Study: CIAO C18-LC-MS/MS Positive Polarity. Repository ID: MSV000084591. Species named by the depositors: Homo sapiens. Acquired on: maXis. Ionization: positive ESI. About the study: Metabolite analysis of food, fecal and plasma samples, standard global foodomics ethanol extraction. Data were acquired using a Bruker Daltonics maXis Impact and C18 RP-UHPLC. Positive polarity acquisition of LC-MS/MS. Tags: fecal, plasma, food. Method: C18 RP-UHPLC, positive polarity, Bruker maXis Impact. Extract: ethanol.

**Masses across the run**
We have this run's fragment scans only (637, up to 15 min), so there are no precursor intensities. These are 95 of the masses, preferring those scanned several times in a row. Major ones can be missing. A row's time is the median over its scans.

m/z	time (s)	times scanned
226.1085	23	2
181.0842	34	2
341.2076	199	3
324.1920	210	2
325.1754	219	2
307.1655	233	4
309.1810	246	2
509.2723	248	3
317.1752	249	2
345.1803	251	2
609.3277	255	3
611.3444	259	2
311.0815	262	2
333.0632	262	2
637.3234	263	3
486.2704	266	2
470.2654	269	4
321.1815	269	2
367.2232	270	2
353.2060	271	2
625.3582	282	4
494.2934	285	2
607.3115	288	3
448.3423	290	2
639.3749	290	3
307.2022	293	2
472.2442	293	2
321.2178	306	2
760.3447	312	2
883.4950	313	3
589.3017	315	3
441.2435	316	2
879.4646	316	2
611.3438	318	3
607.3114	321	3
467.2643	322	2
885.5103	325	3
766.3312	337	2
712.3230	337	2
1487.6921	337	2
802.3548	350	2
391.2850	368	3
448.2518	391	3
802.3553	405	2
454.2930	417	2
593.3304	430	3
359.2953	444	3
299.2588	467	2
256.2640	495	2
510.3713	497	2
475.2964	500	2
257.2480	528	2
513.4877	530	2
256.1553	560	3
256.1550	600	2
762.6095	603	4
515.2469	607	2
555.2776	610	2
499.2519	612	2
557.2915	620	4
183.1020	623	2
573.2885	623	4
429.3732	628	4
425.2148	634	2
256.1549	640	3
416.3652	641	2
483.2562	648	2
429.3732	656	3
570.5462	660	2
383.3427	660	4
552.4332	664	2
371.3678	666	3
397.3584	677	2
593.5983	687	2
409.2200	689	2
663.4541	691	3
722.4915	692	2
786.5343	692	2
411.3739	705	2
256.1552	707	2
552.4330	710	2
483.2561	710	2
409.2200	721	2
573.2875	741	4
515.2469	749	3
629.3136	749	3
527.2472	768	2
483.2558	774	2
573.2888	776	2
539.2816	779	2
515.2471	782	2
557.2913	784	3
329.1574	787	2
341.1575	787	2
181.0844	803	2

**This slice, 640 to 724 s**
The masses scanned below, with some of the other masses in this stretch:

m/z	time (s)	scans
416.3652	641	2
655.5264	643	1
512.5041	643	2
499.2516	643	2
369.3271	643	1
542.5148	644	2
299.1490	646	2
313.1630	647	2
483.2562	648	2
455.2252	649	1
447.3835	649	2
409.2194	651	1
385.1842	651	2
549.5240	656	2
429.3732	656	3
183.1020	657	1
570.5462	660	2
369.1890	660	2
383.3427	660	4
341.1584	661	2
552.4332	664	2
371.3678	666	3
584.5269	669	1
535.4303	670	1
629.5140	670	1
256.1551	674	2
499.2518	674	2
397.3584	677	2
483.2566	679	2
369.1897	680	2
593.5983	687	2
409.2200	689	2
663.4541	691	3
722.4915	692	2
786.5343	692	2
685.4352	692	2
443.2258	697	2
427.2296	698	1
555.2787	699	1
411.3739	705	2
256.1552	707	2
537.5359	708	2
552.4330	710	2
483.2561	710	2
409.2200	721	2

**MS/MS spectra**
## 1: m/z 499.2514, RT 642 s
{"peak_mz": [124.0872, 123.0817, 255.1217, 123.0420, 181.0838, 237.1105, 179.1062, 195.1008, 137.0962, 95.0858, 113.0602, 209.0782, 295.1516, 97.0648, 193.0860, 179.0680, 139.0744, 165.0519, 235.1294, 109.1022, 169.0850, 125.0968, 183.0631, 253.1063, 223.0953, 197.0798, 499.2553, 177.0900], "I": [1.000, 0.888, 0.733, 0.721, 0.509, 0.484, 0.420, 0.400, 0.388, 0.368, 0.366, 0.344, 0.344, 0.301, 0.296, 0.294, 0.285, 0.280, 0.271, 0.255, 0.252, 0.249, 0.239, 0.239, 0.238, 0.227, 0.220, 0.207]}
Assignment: Ion formula probably C23H40NaO10+.
Fragment ions:
95.0858: C7H11+
97.0648: C6H9O+
109.1022: C8H13+
113.0602: C6H9O2+
125.0968: C8H13O+
137.0962: C9H13O+
139.0744: C6H12NaO2+
165.0519: C7H10NaO3+
169.0850: C7H14NaO3+
177.0900: C9H14NaO2+
179.0680: C8H12NaO3+
183.0631: C7H12NaO4+
193.0860: C11H13O3+
195.1008: C9H16NaO3+
223.0953: C10H16NaO4+
295.1516: C14H24NaO5+
499.2553: precursor

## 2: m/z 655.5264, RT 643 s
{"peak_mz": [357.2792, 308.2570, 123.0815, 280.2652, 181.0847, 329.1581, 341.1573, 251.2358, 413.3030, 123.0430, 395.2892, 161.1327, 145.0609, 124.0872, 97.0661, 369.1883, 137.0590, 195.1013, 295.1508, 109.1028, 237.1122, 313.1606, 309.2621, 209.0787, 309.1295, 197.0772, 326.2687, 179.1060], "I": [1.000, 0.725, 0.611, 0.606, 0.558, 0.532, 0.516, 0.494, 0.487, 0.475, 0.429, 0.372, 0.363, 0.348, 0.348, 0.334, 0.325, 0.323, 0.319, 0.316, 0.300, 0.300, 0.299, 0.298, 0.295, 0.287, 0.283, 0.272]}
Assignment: Ion C37H71N2O7+, likely [M+H]+ of C37H70N2O7; structure open.
Fragment ions:
97.0661: C6H9O+
145.0609: C5H9N2O3+
161.1327: C12H17+
195.1013: C11H15O3+
280.2652: C18H34NO+
326.2687: C19H36NO3+
357.2792: C24H37O2+
413.3030: C22H41N2O5+
Possible structures for C37H70N2O7 [M+H]+ (probability):
38% CC(C)CCCCCCCCCCCC(=O)OC(CCCCCCCCCCCC(C)C)CC(=O)NCC(=O)NC(CO)C(=O)O
9% NAGlySer 15:0/17:0, CCCCCCCCCCCCCCC(=O)OC(CCCCCCCC)CCCCCCCC(=O)NCC(=O)NC(CO)C(=O)O
5% CCCC(C)CCCCCCCCCC(CC(=O)NCC(=O)NC(CO)C(=O)O)OC(=O)CCCCCCCCCCCC(C)C
48% not listed

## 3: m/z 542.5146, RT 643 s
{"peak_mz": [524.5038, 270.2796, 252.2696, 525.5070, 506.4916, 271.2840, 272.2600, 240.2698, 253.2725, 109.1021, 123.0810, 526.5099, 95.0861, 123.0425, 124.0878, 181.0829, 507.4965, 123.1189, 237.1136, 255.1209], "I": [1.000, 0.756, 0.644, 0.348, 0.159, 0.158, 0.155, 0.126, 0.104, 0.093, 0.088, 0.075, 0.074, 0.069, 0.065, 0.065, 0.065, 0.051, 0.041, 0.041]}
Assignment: Ion C33H68NO4+, likely [M+H]+ of C33H67NO4; structure open. Likely class: Sphingolipids.
Fragment ions:
95.0861: C7H11+
109.1021: C8H13+
240.2698: C16H34N+
252.2696: C17H34N+
270.2796: C17H36NO+
272.2600: C16H34NO2+
506.4916: C33H64NO2+ (2 H2O lost)
524.5038: C33H66NO3+ (H2O lost)

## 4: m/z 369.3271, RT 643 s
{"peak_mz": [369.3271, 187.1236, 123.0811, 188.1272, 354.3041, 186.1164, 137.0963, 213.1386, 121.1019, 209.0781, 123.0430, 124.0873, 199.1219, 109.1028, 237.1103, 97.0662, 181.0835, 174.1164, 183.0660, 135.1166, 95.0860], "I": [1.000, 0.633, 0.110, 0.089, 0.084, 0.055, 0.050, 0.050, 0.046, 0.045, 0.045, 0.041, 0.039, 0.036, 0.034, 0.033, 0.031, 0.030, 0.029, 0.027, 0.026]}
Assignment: Ion formula probably C25H41N2+.
Fragment ions:
95.0860: C7H11+
121.1019: C9H13+
135.1166: C10H15+
187.1236: C12H15N2+
213.1386: C14H17N2+
354.3041: C24H38N2+•
369.3271: precursor

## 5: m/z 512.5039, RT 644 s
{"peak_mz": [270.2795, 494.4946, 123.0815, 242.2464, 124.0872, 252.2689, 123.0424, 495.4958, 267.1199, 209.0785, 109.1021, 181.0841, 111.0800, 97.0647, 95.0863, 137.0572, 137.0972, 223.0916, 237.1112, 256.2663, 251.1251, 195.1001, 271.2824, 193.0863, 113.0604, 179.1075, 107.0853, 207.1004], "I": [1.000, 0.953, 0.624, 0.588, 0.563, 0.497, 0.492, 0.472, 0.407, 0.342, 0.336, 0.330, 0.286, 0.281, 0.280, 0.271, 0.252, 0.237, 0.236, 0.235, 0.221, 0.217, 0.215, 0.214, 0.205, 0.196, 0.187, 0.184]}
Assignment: The ion is C32H66NO3+.

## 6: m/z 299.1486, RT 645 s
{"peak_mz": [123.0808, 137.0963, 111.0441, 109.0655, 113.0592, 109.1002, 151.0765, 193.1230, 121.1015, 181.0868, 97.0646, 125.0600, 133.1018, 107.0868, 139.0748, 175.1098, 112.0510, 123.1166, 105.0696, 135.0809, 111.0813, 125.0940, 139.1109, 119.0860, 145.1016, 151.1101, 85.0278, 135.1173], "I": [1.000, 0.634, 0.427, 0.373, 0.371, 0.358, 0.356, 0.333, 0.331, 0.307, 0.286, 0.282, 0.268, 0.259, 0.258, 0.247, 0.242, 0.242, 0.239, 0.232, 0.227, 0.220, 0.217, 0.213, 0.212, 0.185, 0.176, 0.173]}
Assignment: Ion formula probably C15H23O6+.
Fragment ions:
85.0278: C4H5O2+
97.0646: C6H9O+
105.0696: C8H9+
107.0868: C8H11+
109.0655: C7H9O+
111.0441: C6H7O2+
111.0813: C7H11O+
113.0592: C6H9O2+
119.0860: C9H11+
121.1015: C9H13+
123.1166: C9H15+
125.0600: C7H9O2+
133.1018: C10H13+
135.0809: C9H11O+
135.1173: C10H15+
137.0963: C9H13O+
139.0748: C8H11O2+
145.1016: C11H13+
151.0765: C9H11O2+
193.1230: C12H17O2+

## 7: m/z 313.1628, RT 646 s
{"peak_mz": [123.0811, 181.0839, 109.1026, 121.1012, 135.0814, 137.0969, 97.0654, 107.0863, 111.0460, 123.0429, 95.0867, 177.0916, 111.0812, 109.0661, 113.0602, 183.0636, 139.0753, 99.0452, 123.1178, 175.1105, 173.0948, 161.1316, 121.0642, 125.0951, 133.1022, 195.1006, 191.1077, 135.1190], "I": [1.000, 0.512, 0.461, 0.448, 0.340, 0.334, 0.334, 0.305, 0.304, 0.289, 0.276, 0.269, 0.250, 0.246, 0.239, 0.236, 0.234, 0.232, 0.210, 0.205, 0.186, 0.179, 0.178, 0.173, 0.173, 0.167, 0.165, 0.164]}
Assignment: Ion formula probably C16H25O6+. The call may need more than this one scan.
Fragment ions:
95.0867: C7H11+
97.0654: C6H9O+
99.0452: C5H7O2+
107.0863: C8H11+
109.0661: C7H9O+
109.1026: C8H13+
111.0812: C7H11O+
113.0602: C6H9O2+
121.0642: C8H9O+
121.1012: C9H13+
123.1178: C9H15+
133.1022: C10H13+
135.0814: C9H11O+
137.0969: C9H13O+
139.0753: C8H11O2+
177.0916: C11H13O2+
191.1077: C12H15O2+

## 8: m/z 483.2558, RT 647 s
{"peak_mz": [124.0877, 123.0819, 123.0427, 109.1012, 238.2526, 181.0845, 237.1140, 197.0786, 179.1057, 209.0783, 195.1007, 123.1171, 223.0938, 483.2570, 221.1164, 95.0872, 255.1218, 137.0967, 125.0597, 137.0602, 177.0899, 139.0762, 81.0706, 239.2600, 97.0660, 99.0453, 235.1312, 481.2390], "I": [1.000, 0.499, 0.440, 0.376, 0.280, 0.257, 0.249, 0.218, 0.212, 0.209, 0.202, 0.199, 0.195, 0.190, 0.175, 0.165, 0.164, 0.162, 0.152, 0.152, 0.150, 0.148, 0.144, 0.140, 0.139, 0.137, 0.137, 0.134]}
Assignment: Low-mass fragments fit 123.1171 C9H15+, 109.1012 C8H13+, 99.0453 C5H7O2+, 97.0660 C6H9O+, 81.0706 C6H9+. Ranked ion formulas (unconfirmed): C23H40NaO9+ 0.09. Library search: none.

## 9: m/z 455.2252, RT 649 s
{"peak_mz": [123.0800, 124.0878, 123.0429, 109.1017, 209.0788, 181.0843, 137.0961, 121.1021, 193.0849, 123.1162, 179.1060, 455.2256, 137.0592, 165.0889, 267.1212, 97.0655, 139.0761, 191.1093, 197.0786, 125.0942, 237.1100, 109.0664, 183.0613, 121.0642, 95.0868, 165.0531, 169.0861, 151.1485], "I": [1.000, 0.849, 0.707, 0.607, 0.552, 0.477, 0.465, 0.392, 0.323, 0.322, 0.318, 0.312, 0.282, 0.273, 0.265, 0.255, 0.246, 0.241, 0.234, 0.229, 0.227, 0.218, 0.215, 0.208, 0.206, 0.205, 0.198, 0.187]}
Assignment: Ion formula probably C21H36NaO9+. The call may need more than this one scan.
Fragment ions:
95.0868: C7H11+
97.0655: C6H9O+
109.1017: C8H13+
121.0642: C8H9O+
121.1021: C9H13+
123.1162: C9H15+
137.0961: C9H13O+
139.0761: C8H11O2+
151.1485: C11H19+
165.0531: C7H10NaO3+
165.0889: C8H14NaO2+
169.0861: C9H13O3+
179.1060: C9H16NaO2+
193.0849: C9H14NaO3+
267.1212: C12H20NaO5+
455.2256: precursor

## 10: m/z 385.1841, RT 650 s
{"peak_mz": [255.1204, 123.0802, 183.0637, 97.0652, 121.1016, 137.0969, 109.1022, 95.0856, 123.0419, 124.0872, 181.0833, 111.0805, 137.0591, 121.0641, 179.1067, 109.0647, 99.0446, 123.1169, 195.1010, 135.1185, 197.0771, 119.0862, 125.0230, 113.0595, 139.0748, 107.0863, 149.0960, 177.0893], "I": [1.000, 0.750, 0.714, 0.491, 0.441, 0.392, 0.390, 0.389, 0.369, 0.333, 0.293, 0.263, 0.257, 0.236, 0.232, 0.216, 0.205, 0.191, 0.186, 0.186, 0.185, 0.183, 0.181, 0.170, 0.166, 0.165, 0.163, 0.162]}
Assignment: Low-mass fragments fit 135.1185 C10H15+, 123.1169 C9H15+, 121.1016 C9H13+, 119.0862 C9H11+, 109.1022 C8H13+, 107.0863 C8H11+, 95.0856 C7H11+. Formula: undetermined. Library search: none.

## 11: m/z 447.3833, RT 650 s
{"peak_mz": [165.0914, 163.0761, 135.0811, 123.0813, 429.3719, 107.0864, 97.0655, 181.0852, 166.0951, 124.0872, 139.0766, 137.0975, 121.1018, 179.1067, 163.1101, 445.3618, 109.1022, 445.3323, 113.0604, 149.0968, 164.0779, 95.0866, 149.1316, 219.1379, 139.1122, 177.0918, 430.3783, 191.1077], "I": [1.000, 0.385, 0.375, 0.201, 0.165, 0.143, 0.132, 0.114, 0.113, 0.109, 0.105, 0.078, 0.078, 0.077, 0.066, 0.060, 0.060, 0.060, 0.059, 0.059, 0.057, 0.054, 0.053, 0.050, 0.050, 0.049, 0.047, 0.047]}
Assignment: The ion is C29H51O3+. Likely class: Prenol lipids.
Fragment ions:
95.0866: C7H11+
97.0655: C6H9O+
107.0864: C8H11+
109.1022: C8H13+
113.0604: C6H9O2+
121.1018: C9H13+
135.0811: C9H11O+
137.0975: C9H13O+
139.0766: C8H11O2+
139.1122: C9H15O+
149.0968: C10H13O+
163.0761: C10H11O2+
165.0914: C10H13O2+
177.0918: C11H13O2+
179.1067: C11H15O2+
191.1077: C12H15O2+
219.1379: C14H19O2+
429.3719: C29H49O2+ (H2O lost)

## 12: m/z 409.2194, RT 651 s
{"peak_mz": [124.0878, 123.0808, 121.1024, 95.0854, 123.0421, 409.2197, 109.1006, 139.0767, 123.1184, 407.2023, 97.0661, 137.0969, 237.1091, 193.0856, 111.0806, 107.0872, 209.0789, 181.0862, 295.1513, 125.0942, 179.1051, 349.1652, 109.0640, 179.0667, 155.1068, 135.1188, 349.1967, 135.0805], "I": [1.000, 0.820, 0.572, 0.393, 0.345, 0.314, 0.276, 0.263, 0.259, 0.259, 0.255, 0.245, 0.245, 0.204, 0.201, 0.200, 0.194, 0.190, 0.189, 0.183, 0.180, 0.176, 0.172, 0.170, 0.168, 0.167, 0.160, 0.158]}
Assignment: Low-mass fragments fit 123.1184 C9H15+, 121.1024 C9H13+, 97.0661 C6H9O+, 95.0854 C7H11+. Ranked ion formulas (unconfirmed): C20H34NaO7+ 0.15. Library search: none.

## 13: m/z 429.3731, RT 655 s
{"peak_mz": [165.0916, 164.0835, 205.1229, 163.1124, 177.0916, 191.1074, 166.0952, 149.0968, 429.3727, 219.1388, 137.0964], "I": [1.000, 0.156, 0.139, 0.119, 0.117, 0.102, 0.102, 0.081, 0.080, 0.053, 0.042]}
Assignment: Ion C29H49O2+, likely [M+H]+ of C29H48O2; structure open. Likely class: Prenol lipids.
Fragment ions:
137.0964: C9H13O+
149.0968: C10H13O+
163.1124: C11H15O+
164.0835: C10H12O2+•
165.0916: C10H13O2+
177.0916: C11H13O2+
191.1074: C12H15O2+
205.1229: C13H17O2+
219.1388: C14H19O2+
429.3727: precursor

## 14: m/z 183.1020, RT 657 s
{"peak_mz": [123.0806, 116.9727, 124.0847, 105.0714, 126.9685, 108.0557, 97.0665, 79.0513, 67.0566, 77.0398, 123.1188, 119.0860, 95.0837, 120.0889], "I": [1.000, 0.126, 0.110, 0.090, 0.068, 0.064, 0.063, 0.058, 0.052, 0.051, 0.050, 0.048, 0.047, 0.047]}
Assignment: Ion formula probably C10H15O3+. The call may need more than this one scan.
Fragment ions:
77.0398: C6H5+
105.0714: C8H9+ (C2H6O3 lost)
119.0860: C9H11+ (CH2O2 + H2O lost)

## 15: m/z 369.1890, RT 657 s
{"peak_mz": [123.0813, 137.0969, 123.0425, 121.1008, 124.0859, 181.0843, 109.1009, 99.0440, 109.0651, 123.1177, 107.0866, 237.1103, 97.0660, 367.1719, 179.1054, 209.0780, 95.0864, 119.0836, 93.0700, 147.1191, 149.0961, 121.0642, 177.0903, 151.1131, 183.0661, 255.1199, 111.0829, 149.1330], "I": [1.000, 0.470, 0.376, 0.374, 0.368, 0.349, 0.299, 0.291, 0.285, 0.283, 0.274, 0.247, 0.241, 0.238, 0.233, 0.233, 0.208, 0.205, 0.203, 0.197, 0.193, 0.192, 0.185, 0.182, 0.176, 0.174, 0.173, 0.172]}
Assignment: Ion formula probably C17H30NaO7+. This ion alone may not settle the call.
Fragment ions:
93.0700: C7H9+
95.0864: C7H11+
97.0660: C6H9O+
99.0440: C5H7O2+
107.0866: C8H11+
109.0651: C7H9O+
109.1009: C8H13+
121.0642: C8H9O+
121.1008: C9H13+
123.1177: C9H15+
137.0969: C9H13O+
149.0961: C10H13O+
149.1330: C11H17+
151.1131: C10H15O+
177.0903: C9H14NaO2+
179.1054: C9H16NaO2+
183.0661: C9H11O4+

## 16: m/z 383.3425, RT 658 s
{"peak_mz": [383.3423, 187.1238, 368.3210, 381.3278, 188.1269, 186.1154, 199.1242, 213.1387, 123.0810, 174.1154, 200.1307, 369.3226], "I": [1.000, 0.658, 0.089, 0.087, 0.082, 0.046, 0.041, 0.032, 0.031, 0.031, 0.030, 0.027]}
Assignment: Ion formula probably C26H43N2+.
Fragment ions:
187.1238: C12H15N2+
199.1242: C13H15N2+
213.1387: C14H17N2+
368.3210: C25H40N2+•
383.3423: precursor

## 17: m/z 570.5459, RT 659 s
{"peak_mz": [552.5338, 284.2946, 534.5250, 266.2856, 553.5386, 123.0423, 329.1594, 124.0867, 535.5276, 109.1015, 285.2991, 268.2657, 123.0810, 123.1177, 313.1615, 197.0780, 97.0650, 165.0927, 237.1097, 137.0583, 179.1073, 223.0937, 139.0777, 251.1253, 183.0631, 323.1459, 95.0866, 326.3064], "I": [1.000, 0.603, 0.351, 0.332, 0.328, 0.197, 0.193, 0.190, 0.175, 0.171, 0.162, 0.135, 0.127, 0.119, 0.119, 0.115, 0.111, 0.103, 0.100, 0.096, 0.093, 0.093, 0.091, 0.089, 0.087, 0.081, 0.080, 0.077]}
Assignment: Likely the lipid Cer 35:0;O3 (C35H71NO4, [M+H]+).
Fragment ions:
95.0866: C7H11+
97.0650: C6H9O+
109.1015: C8H13+
123.1177: C9H15+
165.0927: C10H13O2+
179.1073: C11H15O2+
266.2856: C18H36N+
268.2657: C17H34NO+
284.2946: C18H38NO+
326.3064: C20H40NO2+
534.5250: C35H68NO2+ (2 H2O lost)
552.5338: C35H70NO3+ (H2O lost)

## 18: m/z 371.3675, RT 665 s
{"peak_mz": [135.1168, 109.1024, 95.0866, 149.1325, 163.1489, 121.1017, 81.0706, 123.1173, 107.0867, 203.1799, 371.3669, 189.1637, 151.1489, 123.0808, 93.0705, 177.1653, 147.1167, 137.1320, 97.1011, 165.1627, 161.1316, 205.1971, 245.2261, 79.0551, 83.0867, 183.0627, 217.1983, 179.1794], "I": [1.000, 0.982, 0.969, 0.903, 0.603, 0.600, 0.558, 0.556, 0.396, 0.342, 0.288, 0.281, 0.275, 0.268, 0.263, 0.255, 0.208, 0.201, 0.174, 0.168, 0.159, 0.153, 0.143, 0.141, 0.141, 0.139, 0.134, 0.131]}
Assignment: The ion is C27H47+. Likely class: Steroids and steroid derivatives.
Fragment ions:
79.0551: C6H7+
81.0706: C6H9+
83.0867: C6H11+
93.0705: C7H9+
95.0866: C7H11+
97.1011: C7H13+
107.0867: C8H11+
109.1024: C8H13+
121.1017: C9H13+
123.1173: C9H15+
135.1168: C10H15+
137.1320: C10H17+
147.1167: C11H15+
149.1325: C11H17+
151.1489: C11H19+
163.1489: C12H19+
177.1653: C13H21+
179.1794: C13H23+
189.1637: C14H21+
203.1799: C15H23+
205.1971: C15H25+
245.2261: C18H29+
371.3669: precursor

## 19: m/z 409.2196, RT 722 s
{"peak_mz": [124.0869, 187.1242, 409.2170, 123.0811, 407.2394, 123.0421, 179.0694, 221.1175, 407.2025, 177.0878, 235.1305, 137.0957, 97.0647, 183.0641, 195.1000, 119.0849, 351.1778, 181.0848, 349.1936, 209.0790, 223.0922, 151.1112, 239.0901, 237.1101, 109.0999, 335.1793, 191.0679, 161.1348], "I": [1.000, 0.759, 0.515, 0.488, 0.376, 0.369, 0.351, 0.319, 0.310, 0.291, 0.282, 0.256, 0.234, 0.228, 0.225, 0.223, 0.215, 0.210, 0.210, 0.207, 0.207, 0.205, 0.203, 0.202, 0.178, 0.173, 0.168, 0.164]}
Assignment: Ion C19H30FN6OS+; neutral C19H29FN6OS, RDBE 8; structure open.
Fragment ions:
97.0647: C6H9O+
119.0849: C9H11+
124.0869: C6H10N3+
161.1348: C9H18FO+
177.0878: C7H9N6+
179.0694: C6H7N6O+
183.0641: C10H12FS+
191.0679: C7H7N6O+
195.1000: C7H11N6O+
221.1175: C6H17N6OS+
235.1305: C10H15N6O+
335.1793: C16H25N5OS+•
349.1936: C17H27N5OS+•
351.1778: C16H24FN6S+ (C3H6O lost)
409.2170: precursor

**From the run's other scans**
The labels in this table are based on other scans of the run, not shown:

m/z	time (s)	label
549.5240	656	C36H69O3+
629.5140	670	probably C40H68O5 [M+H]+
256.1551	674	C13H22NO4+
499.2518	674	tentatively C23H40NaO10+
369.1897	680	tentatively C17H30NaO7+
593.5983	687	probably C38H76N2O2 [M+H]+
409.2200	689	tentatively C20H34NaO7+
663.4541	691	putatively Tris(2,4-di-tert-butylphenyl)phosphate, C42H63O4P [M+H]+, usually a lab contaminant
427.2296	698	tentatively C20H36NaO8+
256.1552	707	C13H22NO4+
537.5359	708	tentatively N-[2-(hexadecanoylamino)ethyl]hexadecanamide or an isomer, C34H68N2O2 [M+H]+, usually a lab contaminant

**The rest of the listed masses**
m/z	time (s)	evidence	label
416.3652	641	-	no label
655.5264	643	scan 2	probably C37H70N2O7 [M+H]+
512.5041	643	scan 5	probably C32H66NO3+
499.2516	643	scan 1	tentatively C23H40NaO10+
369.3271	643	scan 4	tentatively C25H41N2+
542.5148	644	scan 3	probably C33H67NO4 [M+H]+
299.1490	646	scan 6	tentatively C15H23O6+
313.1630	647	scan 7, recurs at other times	tentatively C16H25O6+ (perhaps background, or a peak's tail)
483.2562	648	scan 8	no label
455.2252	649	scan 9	tentatively C21H36NaO9+
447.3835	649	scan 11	C29H51O3+
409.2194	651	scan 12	no label
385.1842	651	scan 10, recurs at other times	no label (perhaps background, or a peak's tail)
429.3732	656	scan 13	probably C29H48O2 [M+H]+
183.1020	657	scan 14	tentatively C10H15O3+
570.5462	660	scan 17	likely Cer 35:0;O3, C35H71NO4 [M+H]+
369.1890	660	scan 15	tentatively C17H30NaO7+
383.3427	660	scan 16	tentatively C26H43N2+
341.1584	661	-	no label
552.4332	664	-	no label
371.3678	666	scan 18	C27H47+
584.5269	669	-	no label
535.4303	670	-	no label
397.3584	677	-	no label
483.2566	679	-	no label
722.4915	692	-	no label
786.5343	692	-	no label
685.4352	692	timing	probably [M+Na]+ of the molecule that gives 663.4541 (putatively Tris(2,4-di-tert-butylphenyl)phosphate), usually a lab contaminant
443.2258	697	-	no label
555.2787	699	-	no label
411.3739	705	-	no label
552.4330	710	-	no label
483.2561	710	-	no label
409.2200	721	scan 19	C19H30FN6OS+

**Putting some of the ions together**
- At 691 s, 2 masses probably come from one molecule, putatively Tris(2,4-di-tert-butylphenyl)phosphate (C42H63O4P), usually a lab contaminant: 663.4541 [M+H]+ and 685.4352 [M+Na]+.